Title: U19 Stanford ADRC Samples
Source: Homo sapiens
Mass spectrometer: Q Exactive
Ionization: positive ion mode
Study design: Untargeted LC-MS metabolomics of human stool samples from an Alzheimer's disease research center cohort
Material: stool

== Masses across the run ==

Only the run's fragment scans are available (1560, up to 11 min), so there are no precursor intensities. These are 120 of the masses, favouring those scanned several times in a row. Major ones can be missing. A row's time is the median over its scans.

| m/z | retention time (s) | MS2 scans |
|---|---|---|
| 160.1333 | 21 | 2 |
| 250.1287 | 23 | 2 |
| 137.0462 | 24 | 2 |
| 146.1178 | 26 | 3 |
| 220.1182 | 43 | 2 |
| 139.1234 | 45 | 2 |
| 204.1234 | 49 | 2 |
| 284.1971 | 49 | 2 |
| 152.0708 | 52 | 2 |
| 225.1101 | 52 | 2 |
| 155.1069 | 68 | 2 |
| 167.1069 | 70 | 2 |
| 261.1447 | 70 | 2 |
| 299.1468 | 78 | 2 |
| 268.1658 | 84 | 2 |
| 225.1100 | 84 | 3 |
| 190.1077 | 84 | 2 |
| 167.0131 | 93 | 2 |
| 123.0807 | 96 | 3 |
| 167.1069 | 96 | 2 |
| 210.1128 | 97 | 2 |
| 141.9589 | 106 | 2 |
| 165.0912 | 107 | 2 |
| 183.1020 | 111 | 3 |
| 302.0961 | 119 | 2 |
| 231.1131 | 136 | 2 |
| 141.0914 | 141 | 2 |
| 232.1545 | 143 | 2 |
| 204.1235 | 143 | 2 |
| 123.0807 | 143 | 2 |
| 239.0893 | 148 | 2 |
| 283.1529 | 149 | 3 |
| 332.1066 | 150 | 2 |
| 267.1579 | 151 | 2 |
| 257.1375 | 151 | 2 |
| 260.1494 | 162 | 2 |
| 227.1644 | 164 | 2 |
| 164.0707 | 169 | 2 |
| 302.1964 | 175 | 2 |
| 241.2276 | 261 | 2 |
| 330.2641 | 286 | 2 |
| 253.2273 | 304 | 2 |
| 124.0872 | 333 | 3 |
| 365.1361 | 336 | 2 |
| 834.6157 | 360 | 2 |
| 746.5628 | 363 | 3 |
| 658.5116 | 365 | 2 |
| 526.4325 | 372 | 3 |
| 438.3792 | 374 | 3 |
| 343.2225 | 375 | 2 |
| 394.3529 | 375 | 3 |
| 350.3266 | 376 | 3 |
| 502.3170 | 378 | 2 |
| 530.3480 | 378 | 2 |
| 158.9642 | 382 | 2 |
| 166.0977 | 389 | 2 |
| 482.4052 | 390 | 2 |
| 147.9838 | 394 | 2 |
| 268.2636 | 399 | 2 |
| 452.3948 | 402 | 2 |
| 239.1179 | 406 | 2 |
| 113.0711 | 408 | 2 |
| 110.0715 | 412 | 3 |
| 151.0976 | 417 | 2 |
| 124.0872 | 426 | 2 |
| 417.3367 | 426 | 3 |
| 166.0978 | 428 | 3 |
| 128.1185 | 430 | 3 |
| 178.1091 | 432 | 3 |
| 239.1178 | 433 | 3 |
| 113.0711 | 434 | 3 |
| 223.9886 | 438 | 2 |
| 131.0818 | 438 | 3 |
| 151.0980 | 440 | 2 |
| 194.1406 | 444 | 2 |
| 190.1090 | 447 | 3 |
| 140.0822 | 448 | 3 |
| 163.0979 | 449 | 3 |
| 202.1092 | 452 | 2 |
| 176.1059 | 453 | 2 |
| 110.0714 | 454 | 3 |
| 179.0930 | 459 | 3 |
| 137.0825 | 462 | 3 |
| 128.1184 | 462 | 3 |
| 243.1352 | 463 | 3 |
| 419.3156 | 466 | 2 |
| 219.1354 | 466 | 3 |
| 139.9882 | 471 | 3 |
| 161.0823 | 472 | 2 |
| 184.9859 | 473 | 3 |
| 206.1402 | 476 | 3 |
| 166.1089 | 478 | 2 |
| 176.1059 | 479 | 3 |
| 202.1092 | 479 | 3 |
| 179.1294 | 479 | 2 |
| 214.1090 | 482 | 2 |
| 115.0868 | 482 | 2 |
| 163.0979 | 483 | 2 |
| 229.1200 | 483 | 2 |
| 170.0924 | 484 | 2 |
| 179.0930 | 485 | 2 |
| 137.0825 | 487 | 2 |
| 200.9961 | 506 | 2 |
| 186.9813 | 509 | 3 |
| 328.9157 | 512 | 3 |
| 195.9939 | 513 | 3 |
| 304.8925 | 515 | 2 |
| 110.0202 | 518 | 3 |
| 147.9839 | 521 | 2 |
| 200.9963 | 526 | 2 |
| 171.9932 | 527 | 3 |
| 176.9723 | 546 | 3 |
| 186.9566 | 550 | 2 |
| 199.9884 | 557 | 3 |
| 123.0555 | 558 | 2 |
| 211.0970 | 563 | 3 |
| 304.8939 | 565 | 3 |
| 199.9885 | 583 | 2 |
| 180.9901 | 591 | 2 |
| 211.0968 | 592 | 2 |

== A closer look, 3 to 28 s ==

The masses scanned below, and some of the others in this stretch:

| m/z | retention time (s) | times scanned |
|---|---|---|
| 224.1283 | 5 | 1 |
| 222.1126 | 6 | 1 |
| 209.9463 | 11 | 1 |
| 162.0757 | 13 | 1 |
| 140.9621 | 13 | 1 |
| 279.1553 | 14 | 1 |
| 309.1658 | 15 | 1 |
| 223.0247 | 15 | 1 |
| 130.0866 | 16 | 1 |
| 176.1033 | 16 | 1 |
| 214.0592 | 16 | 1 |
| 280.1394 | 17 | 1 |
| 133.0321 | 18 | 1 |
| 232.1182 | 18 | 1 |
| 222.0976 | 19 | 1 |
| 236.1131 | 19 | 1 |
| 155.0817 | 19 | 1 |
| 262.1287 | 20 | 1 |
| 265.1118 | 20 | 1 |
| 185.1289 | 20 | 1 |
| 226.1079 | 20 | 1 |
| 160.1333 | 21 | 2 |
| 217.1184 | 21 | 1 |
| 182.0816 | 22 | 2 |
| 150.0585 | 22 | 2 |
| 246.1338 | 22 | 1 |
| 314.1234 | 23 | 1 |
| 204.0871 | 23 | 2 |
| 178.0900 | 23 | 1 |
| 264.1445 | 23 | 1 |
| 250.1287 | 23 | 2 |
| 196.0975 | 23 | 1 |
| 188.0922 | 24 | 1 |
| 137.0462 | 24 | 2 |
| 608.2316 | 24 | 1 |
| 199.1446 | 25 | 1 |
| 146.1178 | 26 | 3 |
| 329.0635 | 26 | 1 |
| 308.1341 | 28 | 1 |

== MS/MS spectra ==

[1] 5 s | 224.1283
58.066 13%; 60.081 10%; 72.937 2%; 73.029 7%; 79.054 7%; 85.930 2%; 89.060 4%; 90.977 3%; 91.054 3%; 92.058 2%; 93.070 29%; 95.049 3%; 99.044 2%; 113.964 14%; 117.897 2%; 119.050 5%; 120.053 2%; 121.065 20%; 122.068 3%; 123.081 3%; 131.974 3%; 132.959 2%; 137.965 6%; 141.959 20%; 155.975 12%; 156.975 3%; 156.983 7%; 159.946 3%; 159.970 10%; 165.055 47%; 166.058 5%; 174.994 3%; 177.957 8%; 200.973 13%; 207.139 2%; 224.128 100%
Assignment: Composition C12H18NO3+; not identified further. (p = 1.00).
Peaks:
224.128: precursor
165.055: C9H9O3+ loss of C3H9N
123.081: C8H11O+
121.065: C8H9O+
119.050: C8H7O+
95.049: C6H7O+
93.070: C7H9+
91.054: C7H7+
79.054: C6H7+
73.029: C3H5O2+
60.081: C3H10N+
58.066: C3H8N+

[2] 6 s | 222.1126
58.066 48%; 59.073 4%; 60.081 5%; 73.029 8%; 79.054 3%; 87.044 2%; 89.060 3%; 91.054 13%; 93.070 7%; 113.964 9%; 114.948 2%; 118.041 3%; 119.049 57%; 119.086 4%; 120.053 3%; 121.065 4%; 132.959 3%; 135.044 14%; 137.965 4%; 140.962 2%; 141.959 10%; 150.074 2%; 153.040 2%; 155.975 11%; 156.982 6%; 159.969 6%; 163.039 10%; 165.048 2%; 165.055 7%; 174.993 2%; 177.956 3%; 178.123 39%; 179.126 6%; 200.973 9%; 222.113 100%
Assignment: Composition C12H16NO3+; not identified further. (p = 1.00).
Peaks:
222.113: precursor
178.123: C11H16NO+ loss of CO2
165.055: C9H9O3+ loss of C3H7N
163.039: C9H7O3+ loss of C3H9N
135.044: C8H7O2+ loss of C4H9NO
121.065: C8H9O+
119.086: C9H11+
119.049: C8H7O+
93.070: C7H9+
91.054: C7H7+
79.054: C6H7+
73.029: C3H5O2+
60.081: C3H10N+
58.066: C3H8N+

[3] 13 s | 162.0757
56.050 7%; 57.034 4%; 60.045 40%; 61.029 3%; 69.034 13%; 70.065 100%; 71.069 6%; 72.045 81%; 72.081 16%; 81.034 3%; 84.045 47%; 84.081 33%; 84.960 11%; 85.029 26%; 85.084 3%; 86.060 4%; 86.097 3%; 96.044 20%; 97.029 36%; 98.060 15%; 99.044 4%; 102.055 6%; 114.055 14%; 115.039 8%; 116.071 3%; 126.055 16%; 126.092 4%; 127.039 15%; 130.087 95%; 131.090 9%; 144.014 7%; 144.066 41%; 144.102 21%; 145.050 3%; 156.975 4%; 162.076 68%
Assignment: Composition C6H12NO4+; not identified further. (p = 1.00).
Peaks:
162.076: precursor
144.066: C6H10NO3+ loss of H2O
127.039: C6H7O3+ loss of H2O + NH3
126.055: C6H8NO2+ loss of 2 H2O
115.039: C5H7O3+ loss of CH5NO
114.055: C5H8NO2+ loss of CH4O2
102.055: C4H8NO2+ loss of C2H4O2
98.060: C5H8NO+ loss of CH2O2 + H2O
97.029: C5H5O2+
96.044: C5H6NO+
86.060: C4H8NO+ loss of C2H4O3
85.029: C4H5O2+ loss of C2H7NO2
84.081: C5H10N+ loss of CH2O4
84.045: C4H6NO+ loss of C2H6O3
72.081: C4H10N+ loss of C2H2O4
72.045: C3H6NO+ loss of C3H6O3
70.065: C4H8N+ loss of C2H4O4
69.034: C4H5O+ loss of C2H7NO3
60.045: C2H6NO+
56.050: C3H6N+

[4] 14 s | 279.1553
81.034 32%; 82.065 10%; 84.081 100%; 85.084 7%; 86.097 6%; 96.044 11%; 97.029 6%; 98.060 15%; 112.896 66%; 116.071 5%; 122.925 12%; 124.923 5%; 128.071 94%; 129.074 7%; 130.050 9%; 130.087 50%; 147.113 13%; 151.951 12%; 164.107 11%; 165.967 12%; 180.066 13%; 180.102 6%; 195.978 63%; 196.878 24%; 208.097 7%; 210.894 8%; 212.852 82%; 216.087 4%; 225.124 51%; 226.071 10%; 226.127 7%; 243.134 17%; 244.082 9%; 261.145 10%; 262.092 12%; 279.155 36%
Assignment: C11H23N2O6+; most likely C11H22N2O6 as [M+H]+. No structure assigned. (p = 0.96). Likely class: Carboxylic acids and derivatives.
Chance of each structure for C11H22N2O6 [M+H]+:
NC(CCCCNCC(=O)C(O)C(O)CO)C(=O)O, p=43%
NC(CCCCNCC1(O)OCC(O)C1O)C(=O)O, p=11%
other, p=46%
Peaks:
279.155: precursor
261.145: C11H21N2O5+ loss of H2O
243.134: C11H19N2O4+ loss of 2 H2O
225.124: C11H17N2O3+ loss of 3 H2O
216.087: C9H14NO5+
208.097: C11H14NO3+
180.102: C10H14NO2+
180.066: C9H10NO3+
164.107: C10H14NO+
147.113: C6H15N2O2+
130.087: C6H12NO2+
130.050: C5H8NO3+
128.071: C6H10NO2+
116.071: C5H10NO2+
98.060: C5H8NO+
97.029: C5H5O2+
96.044: C5H6NO+
86.097: C5H12N+
84.081: C5H10N+
82.065: C5H8N+
81.034: C5H5O+

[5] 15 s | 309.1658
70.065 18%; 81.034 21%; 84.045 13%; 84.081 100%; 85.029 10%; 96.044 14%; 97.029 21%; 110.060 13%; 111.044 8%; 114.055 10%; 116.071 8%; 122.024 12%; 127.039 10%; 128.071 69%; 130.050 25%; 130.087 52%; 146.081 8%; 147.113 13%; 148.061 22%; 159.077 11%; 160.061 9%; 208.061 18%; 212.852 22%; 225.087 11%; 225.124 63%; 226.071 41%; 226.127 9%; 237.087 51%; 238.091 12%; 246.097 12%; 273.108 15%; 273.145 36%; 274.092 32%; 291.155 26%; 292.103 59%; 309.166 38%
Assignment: C12H25N2O7+; most likely C12H24N2O7 as [M+H]+. No structure assigned. (p = 0.97).
Chance of each structure for C12H24N2O7 [M+H]+:
fructosyl-lysine, NC(CCCCNCC(=O)C(O)C(O)C(O)CO)C(=O)O, p=36%
NC(CCCCNCC1(O)OCC(O)C(O)C1O)C(=O)O, p=8%
NCCCCC(NCC(=O)C(O)C(O)C(O)CO)C(=O)O, p=5%
e-Fructoselysine, NC(CCCCNCC1(O)OC(CO)C(O)C1O)C(=O)O, p=5%
NCCCCC(NCC1(O)OC(CO)C(O)C1O)C(=O)O, p=4%
other, p=42%
Peaks:
309.166: precursor
291.155: C12H23N2O6+ loss of H2O
273.145: C12H21N2O5+ loss of 2 H2O
246.097: C10H16NO6+
225.124: C11H17N2O3+
225.087: C10H13N2O4+
160.061: C6H10NO4+
159.077: C6H11N2O3+
148.061: C5H10NO4+
147.113: C6H15N2O2+
146.081: C6H12NO3+
130.087: C6H12NO2+
130.050: C5H8NO3+
128.071: C6H10NO2+
127.039: C6H7O3+
122.024: C6H4NO2+
116.071: C5H10NO2+
114.055: C5H8NO2+
111.044: C6H7O2+
110.060: C6H8NO+
97.029: C5H5O2+
96.044: C5H6NO+
85.029: C4H5O2+
84.081: C5H10N+
84.045: C4H6NO+
81.034: C5H5O+
70.065: C4H8N+

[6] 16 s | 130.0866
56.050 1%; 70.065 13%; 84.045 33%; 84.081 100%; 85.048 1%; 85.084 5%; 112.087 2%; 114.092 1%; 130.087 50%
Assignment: Composition C6H12NO2+; not identified further. (p = 1.00). Likely class: Carboxylic acids and derivatives.
Peaks:
130.087: precursor
84.081: C5H10N+ loss of CH2O2
84.045: C4H6NO+ loss of C2H6O
70.065: C4H8N+ loss of C2H4O2

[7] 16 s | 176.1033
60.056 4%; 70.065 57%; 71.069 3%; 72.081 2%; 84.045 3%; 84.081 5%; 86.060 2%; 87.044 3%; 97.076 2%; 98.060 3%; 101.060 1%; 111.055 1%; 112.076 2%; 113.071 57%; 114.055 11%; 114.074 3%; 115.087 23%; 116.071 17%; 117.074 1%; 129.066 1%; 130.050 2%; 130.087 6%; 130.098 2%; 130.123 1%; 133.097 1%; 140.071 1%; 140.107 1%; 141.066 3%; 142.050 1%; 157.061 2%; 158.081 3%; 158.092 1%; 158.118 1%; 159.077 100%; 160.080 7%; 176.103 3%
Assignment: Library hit: Citrulline; C6H13N3O3; [M+H]+; NC(=O)NCCCC(N)C(=O)O. Class: Organic acids and derivatives > Carboxylic acids and derivatives.
Peaks:
176.103: precursor
159.077: C6H11N2O3+ loss of NH3
141.066: C6H9N2O2+ loss of H2O + NH3
133.097: C5H13N2O2+ loss of HNCO
130.098: C5H12N3O+ loss of CH2O2
116.071: C5H10NO2+ (piece *CCCC(N)C(=O)O)
115.087: C5H11N2O+ loss of CH3NO2
114.055: C5H8NO2+ loss of CH6N2O
113.071: C5H9N2O+ loss of CH5NO2
97.076: C5H9N2+ loss of CH5NO3
86.060: C4H8NO+ loss of C2H6N2O2
70.065: C4H8N+

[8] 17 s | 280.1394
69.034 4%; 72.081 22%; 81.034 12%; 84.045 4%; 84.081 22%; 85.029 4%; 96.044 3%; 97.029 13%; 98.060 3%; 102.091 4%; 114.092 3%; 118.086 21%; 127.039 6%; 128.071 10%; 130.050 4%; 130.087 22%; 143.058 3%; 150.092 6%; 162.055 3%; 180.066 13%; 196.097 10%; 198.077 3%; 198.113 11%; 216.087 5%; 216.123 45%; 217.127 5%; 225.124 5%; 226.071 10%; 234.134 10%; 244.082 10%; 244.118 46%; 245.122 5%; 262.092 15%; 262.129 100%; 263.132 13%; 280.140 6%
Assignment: C11H22NO7+; most likely C11H21NO7 as [M+H]+. No structure assigned. (p = 1.00). Likely class: Carboxylic acids and derivatives.
Chance of each structure for C11H21NO7 [M+H]+:
CC(C)C(NCC(=O)C(O)C(O)C(O)CO)C(=O)O, p=14%
N-(1-Deoxy-1-fructosyl)valine, CC(C)C(NCC1(O)OC(CO)C(O)C1O)C(=O)O, p=11%
N-(1-deoxy-fructopyranos-1-yl)-valine betaine, CC(C)C(NCC1(O)OCC(O)C(O)C1O)C(=O)O, p=9%
other, p=66%
Peaks:
280.140: precursor
262.129: C11H20NO6+ loss of H2O
244.118: C11H18NO5+ loss of 2 H2O
234.134: C10H20NO5+ loss of CH2O2
216.123: C10H18NO4+ loss of CH2O2 + H2O
216.087: C9H14NO5+
198.113: C10H16NO3+
196.097: C10H14NO3+
180.066: C9H10NO3+
150.092: C9H12NO+
130.087: C6H12NO2+
130.050: C5H8NO3+
128.071: C6H10NO2+
127.039: C6H7O3+
118.086: C5H12NO2+
97.029: C5H5O2+
85.029: C4H5O2+
84.081: C5H10N+
84.045: C4H6NO+
81.034: C5H5O+
72.081: C4H10N+

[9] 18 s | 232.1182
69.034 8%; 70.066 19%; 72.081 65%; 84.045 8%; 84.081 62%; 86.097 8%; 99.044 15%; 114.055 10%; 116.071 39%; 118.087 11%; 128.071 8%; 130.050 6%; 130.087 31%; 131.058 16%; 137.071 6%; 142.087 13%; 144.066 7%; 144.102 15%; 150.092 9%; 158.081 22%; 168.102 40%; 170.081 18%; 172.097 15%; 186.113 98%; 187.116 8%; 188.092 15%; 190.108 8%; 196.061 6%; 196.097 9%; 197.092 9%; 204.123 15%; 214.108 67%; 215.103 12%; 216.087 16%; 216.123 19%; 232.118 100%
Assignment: Composition C10H18NO5+; not identified further. (p = 0.99). Likely class: Carboxylic acids and derivatives.
Peaks:
232.118: precursor
216.087: C9H14NO5+ loss of CH4
214.108: C10H16NO4+ loss of H2O
204.123: C9H18NO4+ loss of CO
196.097: C10H14NO3+ loss of 2 H2O
190.108: C8H16NO4+ loss of C2H2O
188.092: C8H14NO4+ loss of C2H4O
186.113: C9H16NO3+ loss of CH2O2
172.097: C8H14NO3+ loss of C2H4O2
170.081: C8H12NO3+ loss of C2H6O2
168.102: C9H14NO2+ loss of CH2O2 + H2O
158.081: C7H12NO3+ loss of C3H6O2
150.092: C9H12NO+
144.102: C7H14NO2+ loss of C3H4O3
144.066: C6H10NO3+ loss of C4H8O2
142.087: C7H12NO2+ loss of C3H6O3
130.087: C6H12NO2+
130.050: C5H8NO3+
128.071: C6H10NO2+
118.087: C5H12NO2+
116.071: C5H10NO2+
114.055: C5H8NO2+
99.044: C5H7O2+
86.097: C5H12N+
84.081: C5H10N+
84.045: C4H6NO+
72.081: C4H10N+
70.066: C4H8N+
69.034: C4H5O+

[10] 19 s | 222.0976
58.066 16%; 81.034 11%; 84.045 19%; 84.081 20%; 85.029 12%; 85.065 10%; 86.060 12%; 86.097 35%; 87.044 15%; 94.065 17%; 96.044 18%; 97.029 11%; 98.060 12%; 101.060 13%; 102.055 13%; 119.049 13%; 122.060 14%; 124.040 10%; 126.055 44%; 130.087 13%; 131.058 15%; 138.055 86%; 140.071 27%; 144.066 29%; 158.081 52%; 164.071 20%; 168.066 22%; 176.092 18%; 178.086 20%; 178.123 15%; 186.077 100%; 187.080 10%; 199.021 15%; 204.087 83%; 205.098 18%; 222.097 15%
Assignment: C8H16NO6+; most likely C8H15NO6 as [M+H]+. No structure assigned. (p = 0.94). Likely class: Organooxygen compounds.
Chance of each structure for C8H15NO6 [M+H]+:
N-Acetyl-D-Mannosamine, CC(=O)NC(C=O)C(O)C(O)C(O)CO, p=11%
N-acetylglucosamine, CC(=O)NC1C(O)OC(CO)C(O)C1O, p=10%
CN(C=O)C1C(O)OC(CO)C(O)C1O, p=4%
other, p=75%
Peaks:
222.097: precursor
204.087: C8H14NO5+ loss of H2O
186.077: C8H12NO4+ loss of 2 H2O
176.092: C7H14NO4+ loss of CH2O2
168.066: C8H10NO3+ loss of 3 H2O
158.081: C7H12NO3+ loss of CH2O2 + H2O
144.066: C6H10NO3+ loss of C2H6O3
140.071: C7H10NO2+
138.055: C7H8NO2+
130.087: C6H12NO2+ loss of C2H4O4
126.055: C6H8NO2+
124.040: C6H6NO2+
122.060: C7H8NO+
102.055: C4H8NO2+
101.060: C5H9O2+
98.060: C5H8NO+
97.029: C5H5O2+
96.044: C5H6NO+
94.065: C6H8N+
87.044: C4H7O2+
86.097: C5H12N+
86.060: C4H8NO+
85.065: C5H9O+
85.029: C4H5O2+
84.081: C5H10N+
84.045: C4H6NO+
81.034: C5H5O+
58.066: C3H8N+

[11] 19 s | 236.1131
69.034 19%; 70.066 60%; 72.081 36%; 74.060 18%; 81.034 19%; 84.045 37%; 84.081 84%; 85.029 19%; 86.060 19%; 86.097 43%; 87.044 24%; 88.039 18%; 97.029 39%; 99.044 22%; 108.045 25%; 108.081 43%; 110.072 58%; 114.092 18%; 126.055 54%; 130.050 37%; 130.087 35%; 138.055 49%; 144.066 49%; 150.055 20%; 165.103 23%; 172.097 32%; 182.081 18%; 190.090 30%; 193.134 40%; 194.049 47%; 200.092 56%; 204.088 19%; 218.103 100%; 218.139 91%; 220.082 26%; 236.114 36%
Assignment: C9H18NO6+; most likely C9H17NO6 as [M+H]+. No structure assigned. (p = 0.97).
Chance of each structure for C9H17NO6 [M+H]+:
CCC(=O)NC1C(O)OC(CO)C(O)C1O, p=16%
CCC(=O)NC(C=O)C(O)C(O)C(O)CO, p=7%
COC1C(O)C(CO)OC(O)C1NC(C)=O, p=6%
N-[3,4,5-trihydroxy-6-(hydroxymethyl)oxan-2-yl]propanamide, CCC(=O)NC1OC(CO)C(O)C(O)C1O, p=5%
Methyl 2-acetamido-2-deoxy-glucopyranoside, COC1OC(CO)C(O)C(O)C1NC(C)=O, p=4%
other, p=62%
Peaks:
236.114: precursor
220.082: C8H14NO6+ loss of CH4
218.103: C9H16NO5+ loss of H2O
204.088: C8H14NO5+ loss of CH4O
200.092: C9H14NO4+ loss of 2 H2O
182.081: C9H12NO3+ loss of 3 H2O
172.097: C8H14NO3+ loss of CH2O2 + H2O
150.055: C8H8NO2+
144.066: C6H10NO3+ loss of C3H8O3
138.055: C7H8NO2+
130.087: C6H12NO2+
130.050: C5H8NO3+
126.055: C6H8NO2+
114.092: C6H12NO+
108.081: C7H10N+
108.045: C6H6NO+
99.044: C5H7O2+
97.029: C5H5O2+
88.039: C3H6NO2+
87.044: C4H7O2+
86.097: C5H12N+
86.060: C4H8NO+
85.029: C4H5O2+
84.081: C5H10N+
84.045: C4H6NO+
81.034: C5H5O+
74.060: C3H8NO+
72.081: C4H10N+
70.066: C4H8N+
69.034: C4H5O+

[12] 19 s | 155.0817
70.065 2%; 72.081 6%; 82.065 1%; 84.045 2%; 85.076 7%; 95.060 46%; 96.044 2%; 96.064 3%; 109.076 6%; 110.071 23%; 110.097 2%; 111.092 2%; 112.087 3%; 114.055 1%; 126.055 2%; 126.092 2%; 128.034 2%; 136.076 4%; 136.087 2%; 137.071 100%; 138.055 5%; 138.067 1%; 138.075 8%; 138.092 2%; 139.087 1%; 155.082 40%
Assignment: Composition C7H11N2O2+; not identified further. (p = 1.00).
Peaks:
155.082: precursor
138.055: C7H8NO2+ loss of NH3
137.071: C7H9N2O+ loss of H2O
109.076: C6H9N2+ loss of CH2O2
95.060: C5H7N2+ loss of C2H4O2
85.076: C4H9N2+ loss of C3H2O2
72.081: C4H10N+ loss of C3HNO2

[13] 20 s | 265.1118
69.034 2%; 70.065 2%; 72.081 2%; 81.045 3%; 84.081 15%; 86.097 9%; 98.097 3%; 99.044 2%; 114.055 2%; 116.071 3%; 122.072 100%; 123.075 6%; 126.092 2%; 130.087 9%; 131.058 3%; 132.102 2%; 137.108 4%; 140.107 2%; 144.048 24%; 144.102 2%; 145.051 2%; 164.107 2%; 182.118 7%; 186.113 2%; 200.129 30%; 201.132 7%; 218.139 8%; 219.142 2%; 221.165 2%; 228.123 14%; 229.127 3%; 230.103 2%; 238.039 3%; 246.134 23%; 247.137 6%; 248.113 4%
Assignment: Composition C12H17N4OS+; not identified further. (p = 1.00). Likely class: Diazines.
Peaks:
144.048: C6H10NOS+
122.072: C6H8N3+
86.097: C5H12N+
84.081: C5H10N+

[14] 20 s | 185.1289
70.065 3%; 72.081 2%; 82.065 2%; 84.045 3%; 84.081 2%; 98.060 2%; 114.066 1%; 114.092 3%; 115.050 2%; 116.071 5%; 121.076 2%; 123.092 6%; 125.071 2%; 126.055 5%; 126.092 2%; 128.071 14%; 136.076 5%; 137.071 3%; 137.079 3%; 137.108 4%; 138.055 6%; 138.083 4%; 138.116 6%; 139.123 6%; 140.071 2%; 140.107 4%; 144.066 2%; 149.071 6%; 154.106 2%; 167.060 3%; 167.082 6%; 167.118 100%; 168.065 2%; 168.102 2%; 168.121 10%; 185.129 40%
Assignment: Composition C9H17N2O2+; not identified further. (p = 1.00).
Peaks:
185.129: precursor
167.118: C9H15N2O+ loss of H2O
139.123: C8H15N2+ loss of CH2O2
137.108: C8H13N2+ loss of CH4O2
136.076: C8H10NO+
128.071: C6H10NO2+ loss of C3H7N
126.055: C6H8NO2+ loss of C3H9N
123.092: C7H11N2+ loss of C2H6O2
116.071: C5H10NO2+ loss of C4H7N

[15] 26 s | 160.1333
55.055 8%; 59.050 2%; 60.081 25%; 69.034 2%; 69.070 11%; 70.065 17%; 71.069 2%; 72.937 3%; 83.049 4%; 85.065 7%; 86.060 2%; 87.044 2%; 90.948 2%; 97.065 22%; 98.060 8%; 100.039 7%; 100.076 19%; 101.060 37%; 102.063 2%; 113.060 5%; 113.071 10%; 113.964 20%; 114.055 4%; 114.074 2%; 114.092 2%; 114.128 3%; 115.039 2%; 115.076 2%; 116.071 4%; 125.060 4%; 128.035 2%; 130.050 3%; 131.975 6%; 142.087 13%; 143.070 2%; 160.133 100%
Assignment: Composition C8H18NO2+; not identified further. (p = 0.99).
Peaks:
160.133: precursor
116.071: C5H10NO2+ loss of C3H8
115.076: C6H11O2+ loss of C2H7N
114.128: C7H16N+ loss of CH2O2
114.092: C6H12NO+ loss of C2H6O
101.060: C5H9O2+ loss of C3H9N
100.076: C5H10NO+ loss of C3H8O
98.060: C5H8NO+
97.065: C6H9O+
87.044: C4H7O2+ loss of C4H11N
86.060: C4H8NO+ loss of C4H10O
85.065: C5H9O+ loss of C3H9NO
83.049: C5H7O+
70.065: C4H8N+ loss of C4H10O2
69.070: C5H9+ loss of C3H9NO2
69.034: C4H5O+
60.081: C3H10N+
59.050: C3H7O+
55.055: C4H7+

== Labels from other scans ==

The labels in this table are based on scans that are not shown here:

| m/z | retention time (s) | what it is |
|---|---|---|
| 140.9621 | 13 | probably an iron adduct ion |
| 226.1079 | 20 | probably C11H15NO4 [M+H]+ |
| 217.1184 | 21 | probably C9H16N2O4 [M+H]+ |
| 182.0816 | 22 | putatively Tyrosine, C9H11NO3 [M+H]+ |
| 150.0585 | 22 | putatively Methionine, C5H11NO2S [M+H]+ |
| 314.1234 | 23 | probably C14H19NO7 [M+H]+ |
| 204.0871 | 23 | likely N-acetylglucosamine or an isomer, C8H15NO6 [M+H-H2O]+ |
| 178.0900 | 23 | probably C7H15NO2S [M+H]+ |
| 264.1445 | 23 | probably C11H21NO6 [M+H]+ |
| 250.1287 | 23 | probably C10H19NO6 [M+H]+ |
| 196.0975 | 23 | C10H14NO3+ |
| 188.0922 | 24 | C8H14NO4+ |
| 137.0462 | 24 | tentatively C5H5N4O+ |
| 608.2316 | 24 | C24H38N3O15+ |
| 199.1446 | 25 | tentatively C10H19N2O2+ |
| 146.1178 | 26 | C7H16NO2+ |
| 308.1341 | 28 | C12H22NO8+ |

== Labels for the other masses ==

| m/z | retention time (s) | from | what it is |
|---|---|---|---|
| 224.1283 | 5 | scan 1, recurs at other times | C12H18NO3+ (perhaps background, or a peak's tail) |
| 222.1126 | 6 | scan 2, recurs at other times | C12H16NO3+ (perhaps background, or a peak's tail) |
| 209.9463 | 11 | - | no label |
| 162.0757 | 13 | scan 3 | C6H12NO4+ |
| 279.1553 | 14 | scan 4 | probably C11H22N2O6 [M+H]+ |
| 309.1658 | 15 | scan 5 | probably C12H24N2O7 [M+H]+ |
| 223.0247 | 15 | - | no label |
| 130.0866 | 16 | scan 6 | C6H12NO2+ |
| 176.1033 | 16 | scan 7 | putatively Citrulline, C6H13N3O3 [M+H]+ |
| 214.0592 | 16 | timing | probably [M+K]+ of the molecule that gives 176.1033 (putatively Citrulline) |
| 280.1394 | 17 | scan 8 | probably C11H21NO7 [M+H]+ |
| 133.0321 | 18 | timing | probably [M+H-NH3]+ of the molecule that gives 150.0585 (putatively Methionine) |
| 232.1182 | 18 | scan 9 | C10H18NO5+ |
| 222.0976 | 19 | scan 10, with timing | probably [M+H]+ of the molecule that gives 204.0871 (likely N-acetylglucosamine or an isomer) |
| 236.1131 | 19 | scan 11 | probably C9H17NO6 [M+H]+ |
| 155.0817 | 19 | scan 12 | C7H11N2O2+ |
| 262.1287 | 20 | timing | probably [M+H-H2O]+ of the molecule that gives 280.1394 (C11H21NO7) |
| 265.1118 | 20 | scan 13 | C12H17N4OS+ |
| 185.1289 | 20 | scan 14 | C9H17N2O2+ |
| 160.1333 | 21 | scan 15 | C8H18NO2+ |
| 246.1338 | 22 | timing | probably [M+H-H2O]+ of the molecule that gives 264.1445 (C11H21NO6) |
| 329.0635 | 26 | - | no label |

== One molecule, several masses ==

- At 16 s, 2 masses probably come from one molecule, putatively Citrulline (C6H13N3O3): 176.1033 [M+H]+ and 214.0592 [M+K]+.
- At 17 s, 2 masses probably come from one molecule, C11H21NO7: 280.1394 [M+H]+ and 262.1287 [M+H-H2O]+.
- At 22 s, 2 masses probably come from one molecule, putatively Methionine (C5H11NO2S): 150.0585 [M+H]+ and 133.0321 [M+H-NH3]+.
- At 23 s, 2 masses probably come from one molecule, likely N-acetylglucosamine or an isomer (C8H15NO6): 204.0871 [M+H-H2O]+ and 222.0976 [M+H]+.
- At 23 s, 2 masses probably come from one molecule, C11H21NO6: 264.1445 [M+H]+ and 246.1338 [M+H-H2O]+.